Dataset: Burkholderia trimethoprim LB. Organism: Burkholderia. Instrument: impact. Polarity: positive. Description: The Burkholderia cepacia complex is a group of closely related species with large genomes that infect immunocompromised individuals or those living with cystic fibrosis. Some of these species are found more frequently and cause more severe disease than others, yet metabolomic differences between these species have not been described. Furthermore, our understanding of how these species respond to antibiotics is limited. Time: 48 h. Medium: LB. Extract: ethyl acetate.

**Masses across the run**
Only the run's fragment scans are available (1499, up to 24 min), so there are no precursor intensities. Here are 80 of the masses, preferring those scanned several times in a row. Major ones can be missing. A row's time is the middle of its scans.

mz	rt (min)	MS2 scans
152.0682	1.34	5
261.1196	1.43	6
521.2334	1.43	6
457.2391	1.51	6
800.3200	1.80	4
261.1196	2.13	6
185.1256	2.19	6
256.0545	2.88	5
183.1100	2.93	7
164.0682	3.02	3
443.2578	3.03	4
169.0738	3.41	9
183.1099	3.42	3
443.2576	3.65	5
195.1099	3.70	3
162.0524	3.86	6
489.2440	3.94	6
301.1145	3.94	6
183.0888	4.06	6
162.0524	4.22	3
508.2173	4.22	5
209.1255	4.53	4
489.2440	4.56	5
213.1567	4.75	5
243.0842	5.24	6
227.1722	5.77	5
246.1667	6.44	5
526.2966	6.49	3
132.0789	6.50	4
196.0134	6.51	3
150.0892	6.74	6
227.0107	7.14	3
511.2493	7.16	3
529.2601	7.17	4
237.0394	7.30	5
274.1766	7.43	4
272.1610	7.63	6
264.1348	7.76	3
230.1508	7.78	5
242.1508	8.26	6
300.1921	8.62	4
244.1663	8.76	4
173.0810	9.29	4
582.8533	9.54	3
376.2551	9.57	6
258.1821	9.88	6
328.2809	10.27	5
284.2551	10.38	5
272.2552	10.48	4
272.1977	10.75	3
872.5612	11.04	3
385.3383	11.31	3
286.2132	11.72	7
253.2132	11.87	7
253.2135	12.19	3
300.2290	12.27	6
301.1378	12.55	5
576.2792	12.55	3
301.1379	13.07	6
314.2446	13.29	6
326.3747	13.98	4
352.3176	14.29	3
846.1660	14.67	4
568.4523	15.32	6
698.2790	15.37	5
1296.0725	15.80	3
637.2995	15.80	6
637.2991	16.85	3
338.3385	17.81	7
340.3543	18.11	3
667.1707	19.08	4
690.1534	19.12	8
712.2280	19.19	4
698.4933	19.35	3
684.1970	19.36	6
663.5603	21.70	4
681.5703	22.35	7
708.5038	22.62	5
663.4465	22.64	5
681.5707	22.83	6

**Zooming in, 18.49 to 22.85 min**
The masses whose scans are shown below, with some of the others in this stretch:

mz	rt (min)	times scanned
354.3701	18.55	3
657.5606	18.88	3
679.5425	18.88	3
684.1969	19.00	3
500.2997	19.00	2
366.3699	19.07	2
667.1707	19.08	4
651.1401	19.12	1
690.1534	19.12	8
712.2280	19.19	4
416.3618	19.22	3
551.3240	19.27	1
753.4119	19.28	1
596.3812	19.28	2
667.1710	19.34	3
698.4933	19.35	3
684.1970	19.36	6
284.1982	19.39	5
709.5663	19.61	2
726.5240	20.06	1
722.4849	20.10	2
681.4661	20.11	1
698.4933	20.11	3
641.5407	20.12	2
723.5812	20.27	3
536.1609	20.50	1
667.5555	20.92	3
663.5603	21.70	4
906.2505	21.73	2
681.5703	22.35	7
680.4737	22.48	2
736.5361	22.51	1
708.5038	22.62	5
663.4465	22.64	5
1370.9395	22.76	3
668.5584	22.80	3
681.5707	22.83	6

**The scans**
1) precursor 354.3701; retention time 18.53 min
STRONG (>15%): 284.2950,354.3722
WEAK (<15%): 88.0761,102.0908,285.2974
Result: C23H48NO+; most likely C23H47NO as [M+H]+. No structure assigned. (p = 0.99). Likely class: Fatty Acyls.
Assigned peaks:
88.0761 C4H10NO+
102.0908 C5H12NO+
284.2950 C18H38NO+ (loss of C5H10)
354.3722 C23H48NO+ precursor
Candidates for C23H47NO [M+H]+, with the chance of each:
23% amylamine-C18:0, CCCCCCCCCCCCCCCCCC(=O)NCCCCC
13% N-(3-methylbutyl)octadecanamide, CCCCCCCCCCCCCCCCCC(=O)NCCC(C)C
9% CCCCCCCCCCCCCCCCCC(=O)NCC(C)CC (in silico)
55% something else

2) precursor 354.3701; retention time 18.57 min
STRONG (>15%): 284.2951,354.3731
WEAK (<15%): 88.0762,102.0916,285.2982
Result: C23H48NO+; most likely C23H47NO as [M+H]+. No structure assigned. (p = 0.99). Likely class: Fatty Acyls.
Assigned peaks:
88.0762 C4H10NO+
102.0916 C5H12NO+
284.2951 C18H38NO+ (loss of C5H10)
354.3731 C23H48NO+ precursor
Candidates for C23H47NO [M+H]+, with the chance of each:
23% amylamine-C18:0, CCCCCCCCCCCCCCCCCC(=O)NCCCCC
13% N-(3-methylbutyl)octadecanamide, CCCCCCCCCCCCCCCCCC(=O)NCCC(C)C
9% CCCCCCCCCCCCCCCCCC(=O)NCC(C)CC (in silico)
55% something else

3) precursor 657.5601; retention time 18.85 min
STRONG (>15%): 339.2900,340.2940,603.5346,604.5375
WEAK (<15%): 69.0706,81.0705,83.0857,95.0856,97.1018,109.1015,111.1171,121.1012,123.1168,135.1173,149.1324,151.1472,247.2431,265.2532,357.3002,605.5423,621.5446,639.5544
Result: Best ion formula, uncertain: C39H77O7+.
Assigned peaks:
81.0705 C6H9+
83.0857 C6H11+
95.0856 C7H11+
97.1018 C7H13+
109.1015 C8H13+
111.1171 C8H15+
121.1012 C9H13+
123.1168 C9H15+
135.1173 C10H15+
149.1324 C11H17+
151.1472 C11H19+
247.2431 C18H31+
265.2532 C18H33O+
339.2900 C21H39O3+
603.5346 C39H71O4+ (loss of 3 H2O)
621.5446 C39H73O5+ (loss of 2 H2O)
639.5544 C39H75O6+ (loss of H2O)

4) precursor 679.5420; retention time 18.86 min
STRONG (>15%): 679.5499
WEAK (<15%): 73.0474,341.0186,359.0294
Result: Best ion formula, uncertain: C39H76NaO7+. This ion alone may not settle the call.

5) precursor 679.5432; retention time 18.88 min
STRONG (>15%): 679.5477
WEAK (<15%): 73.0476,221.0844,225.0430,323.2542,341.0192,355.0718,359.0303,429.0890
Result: Reads as siloxane background ion. (p = 0.95)

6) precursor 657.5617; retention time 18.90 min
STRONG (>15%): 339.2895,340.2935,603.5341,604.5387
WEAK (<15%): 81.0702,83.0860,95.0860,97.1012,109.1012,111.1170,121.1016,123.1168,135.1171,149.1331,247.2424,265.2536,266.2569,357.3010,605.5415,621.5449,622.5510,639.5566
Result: Best ion formula, uncertain: C39H77O7+.
Assigned peaks:
81.0702 C6H9+
83.0860 C6H11+
95.0860 C7H11+
97.1012 C7H13+
109.1012 C8H13+
111.1170 C8H15+
121.1016 C9H13+
123.1168 C9H15+
135.1171 C10H15+
149.1331 C11H17+
247.2424 C18H31+
265.2536 C18H33O+
339.2895 C21H39O3+
357.3010 C21H41O4+
603.5341 C39H71O4+ (loss of 3 H2O)
621.5449 C39H73O5+ (loss of 2 H2O)
639.5566 C39H75O6+ (loss of H2O)

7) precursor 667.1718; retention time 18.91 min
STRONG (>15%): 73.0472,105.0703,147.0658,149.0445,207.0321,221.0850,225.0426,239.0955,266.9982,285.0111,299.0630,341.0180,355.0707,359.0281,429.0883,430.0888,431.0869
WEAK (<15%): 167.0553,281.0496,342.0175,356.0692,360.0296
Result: Reads as siloxane background ion. (p = 0.95)

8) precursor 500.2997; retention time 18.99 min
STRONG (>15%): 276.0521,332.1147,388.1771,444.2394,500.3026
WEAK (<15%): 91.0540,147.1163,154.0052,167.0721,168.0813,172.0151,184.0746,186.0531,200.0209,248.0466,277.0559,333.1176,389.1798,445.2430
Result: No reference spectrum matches. Formula candidates: C29H42NO6+, score 0.35. Precursor loses C4H8 to 444.2394. Fragments with one fitting formula: 91.0540 C7H7+.

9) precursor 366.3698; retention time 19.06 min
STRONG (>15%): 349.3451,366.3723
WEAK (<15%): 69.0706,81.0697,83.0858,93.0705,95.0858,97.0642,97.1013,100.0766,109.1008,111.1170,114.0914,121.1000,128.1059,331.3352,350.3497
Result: C24H48NO+; most likely C24H47NO as [M+H]+. No structure assigned. (p = 0.90). Likely class: Fatty Acyls.
Assigned peaks:
69.0706 C5H9+
81.0697 C6H9+
83.0858 C6H11+
93.0705 C7H9+
95.0858 C7H11+
97.0642 C6H9O+
97.1013 C7H13+
100.0766 C5H10NO+
109.1008 C8H13+
111.1170 C8H15+
114.0914 C6H12NO+
121.1000 C9H13+
128.1059 C7H14NO+
331.3352 C24H43+ (loss of H2O + NH3)
349.3451 C24H45O+ (loss of NH3)
366.3723 C24H48NO+ precursor

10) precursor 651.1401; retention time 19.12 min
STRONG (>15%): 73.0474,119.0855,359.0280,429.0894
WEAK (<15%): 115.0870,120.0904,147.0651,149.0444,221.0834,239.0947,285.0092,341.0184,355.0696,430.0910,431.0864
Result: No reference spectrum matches. No formula scored well. Fragments with one fitting formula: 119.0855 C9H11+, 115.0870 C5H11N2O+.

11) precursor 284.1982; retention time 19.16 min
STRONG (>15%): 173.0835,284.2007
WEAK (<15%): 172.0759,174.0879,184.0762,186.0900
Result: [M+H]+ of C19H25NO; best candidate, uncertain: 3-methyl-2-[(E)-non-2-enyl]-1H-quinolin-4-one, CCCCCCC=CCc1[nH]c2ccccc2c(=O)c1C. (p = 0.60). Likely class: Quinolines and derivatives.
Assigned peaks:
172.0759 C11H10NO+
184.0762 C12H10NO+
186.0900 C12H12NO+ (loss of C7H14)
284.2007 C19H26NO+ precursor
Candidates for C19H25NO [M+H]+, with the chance of each:
60% 3-methyl-2-[(E)-non-2-enyl]-1H-quinolin-4-one, CCCCCCC=CCc1[nH]c2ccccc2c(=O)c1C
6% 2-methyl-3-[(Z)-non-2-enyl]-1H-quinolin-4-one, CCCCCCC=CCc1c(C)[nH]c2ccccc2c1=O
34% something else

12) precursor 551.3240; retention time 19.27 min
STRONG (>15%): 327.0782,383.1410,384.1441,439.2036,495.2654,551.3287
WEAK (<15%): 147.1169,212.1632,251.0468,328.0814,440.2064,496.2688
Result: [M+H]+ of C34H47O4P; best candidate, uncertain: bis(2,4-ditert-butylphenyl) phenyl phosphate, CC(C)(C)c1ccc(OP(=O)(Oc2ccccc2)Oc2ccc(C(C)(C)C)cc2C(C)(C)C)c(C(C)(C)C)c1. (p = 0.69). Likely class: Organic phosphoric acids and derivatives.
Assigned peaks:
147.1169 C11H15+
327.0782 C18H16O4P+
383.1410 C22H24O4P+
439.2036 C26H32O4P+
495.2654 C30H40O4P+ (loss of C4H8)
551.3287 C34H48O4P+ precursor
Candidates for C34H47O4P [M+H]+, with the chance of each:
69% bis(2,4-ditert-butylphenyl) phenyl phosphate, CC(C)(C)c1ccc(OP(=O)(Oc2ccccc2)Oc2ccc(C(C)(C)C)cc2C(C)(C)C)c(C(C)(C)C)c1
31% something else

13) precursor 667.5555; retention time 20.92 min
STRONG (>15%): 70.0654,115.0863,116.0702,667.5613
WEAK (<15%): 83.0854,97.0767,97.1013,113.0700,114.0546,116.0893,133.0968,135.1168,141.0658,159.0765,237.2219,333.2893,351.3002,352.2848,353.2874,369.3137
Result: C39H75N2O6+; most likely C39H74N2O6 as [M+H]+. No structure assigned. (p = 0.88). Likely class: Carboxylic acids and derivatives.
Assigned peaks:
70.0654 C4H8N+
115.0863 C5H11N2O+
116.0702 C5H10NO2+
133.0968 C5H13N2O2+
159.0765 C6H11N2O3+
333.2893 C21H37N2O+
351.3002 C21H39N2O2+
352.2848 C21H38NO3+
369.3137 C21H41N2O3+
667.5613 C39H75N2O6+ precursor
Candidates for C39H74N2O6 [M+H]+, with the chance of each:
11% CCCCCCC=CCCCCCCCC(O)CC(=O)OC(CCCCCCCCCCCCC)CC(=O)NC(CCCN)C(=O)O (in silico)
89% something else

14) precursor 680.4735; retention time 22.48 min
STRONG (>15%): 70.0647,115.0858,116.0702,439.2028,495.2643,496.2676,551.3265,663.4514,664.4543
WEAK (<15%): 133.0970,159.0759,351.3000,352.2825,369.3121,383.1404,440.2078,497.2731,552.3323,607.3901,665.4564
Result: Best ion formula, uncertain: C42H67NO4P+. (p = 0.83). Likely class: Organic phosphoric acids and derivatives.
Assigned peaks:
351.3000 C19H44O3P+
369.3121 C26H41O+
383.1404 C22H24O4P+
439.2028 C26H32O4P+
495.2643 C30H40O4P+
551.3265 C34H48O4P+
607.3901 C38H56O4P+ (loss of C4H11N)
663.4514 C42H64O4P+ (loss of NH3)
664.4543 C41H63NO4P+ (loss of CH4)

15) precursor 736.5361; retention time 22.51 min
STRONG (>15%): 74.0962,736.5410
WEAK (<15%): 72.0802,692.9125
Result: Best ion formula, uncertain: C51H71NNaO+. (p = 0.79).
Assigned peaks:
72.0802 C4H10N+
74.0962 C4H12N+
736.5410 C51H71NNaO+ precursor

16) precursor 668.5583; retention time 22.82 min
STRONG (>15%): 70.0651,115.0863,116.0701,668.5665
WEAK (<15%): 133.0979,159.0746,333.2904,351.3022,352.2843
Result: Best ion formula, uncertain: C39H75N2O6+. The selected precursor is its M+1 isotope peak. (p = 0.67)

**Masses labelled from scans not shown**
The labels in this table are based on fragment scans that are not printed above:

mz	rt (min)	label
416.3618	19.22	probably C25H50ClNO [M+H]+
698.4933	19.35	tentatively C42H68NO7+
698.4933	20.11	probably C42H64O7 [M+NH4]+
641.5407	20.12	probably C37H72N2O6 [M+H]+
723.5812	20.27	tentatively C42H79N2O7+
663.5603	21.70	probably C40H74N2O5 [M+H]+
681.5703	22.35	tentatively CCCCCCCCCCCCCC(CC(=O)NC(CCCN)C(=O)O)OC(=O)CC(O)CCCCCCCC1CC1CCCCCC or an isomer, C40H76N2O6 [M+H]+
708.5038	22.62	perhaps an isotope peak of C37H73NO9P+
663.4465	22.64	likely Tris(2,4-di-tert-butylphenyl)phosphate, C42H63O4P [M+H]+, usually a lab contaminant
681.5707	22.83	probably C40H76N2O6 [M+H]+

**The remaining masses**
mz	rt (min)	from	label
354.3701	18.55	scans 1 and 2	probably C23H47NO [M+H]+
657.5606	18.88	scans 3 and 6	tentatively C39H77O7+
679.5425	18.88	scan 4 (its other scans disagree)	tentatively C39H76NaO7+
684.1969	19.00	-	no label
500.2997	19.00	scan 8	no label
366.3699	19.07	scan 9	probably C24H47NO [M+H]+
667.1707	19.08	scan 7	probably a siloxane background ion
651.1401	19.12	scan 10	no label
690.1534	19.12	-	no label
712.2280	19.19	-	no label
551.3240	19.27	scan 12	tentatively bis(2,4-ditert-butylphenyl) phenyl phosphate, C34H47O4P [M+H]+, usually a lab contaminant
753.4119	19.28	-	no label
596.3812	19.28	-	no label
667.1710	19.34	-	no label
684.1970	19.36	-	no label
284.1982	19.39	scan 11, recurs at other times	tentatively 3-methyl-2-[(E)-non-2-enyl]-1H-quinolin-4-one, C19H25NO [M+H]+ (perhaps background, or a peak's tail)
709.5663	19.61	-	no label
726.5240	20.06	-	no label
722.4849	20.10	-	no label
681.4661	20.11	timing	probably [M+H]+ of the molecule that gives 698.4933 (C42H64O7)
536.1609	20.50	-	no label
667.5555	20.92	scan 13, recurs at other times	probably C39H74N2O6 [M+H]+ (perhaps background, or a peak's tail)
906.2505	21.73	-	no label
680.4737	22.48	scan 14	tentatively C42H67NO4P+
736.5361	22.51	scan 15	tentatively C51H71NNaO+
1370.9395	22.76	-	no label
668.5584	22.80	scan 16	perhaps an isotope peak of C39H75N2O6+

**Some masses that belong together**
- At 20.11 min, 2 masses probably come from one molecule, C42H64O7: 698.4933 [M+NH4]+ and 681.4661 [M+H]+.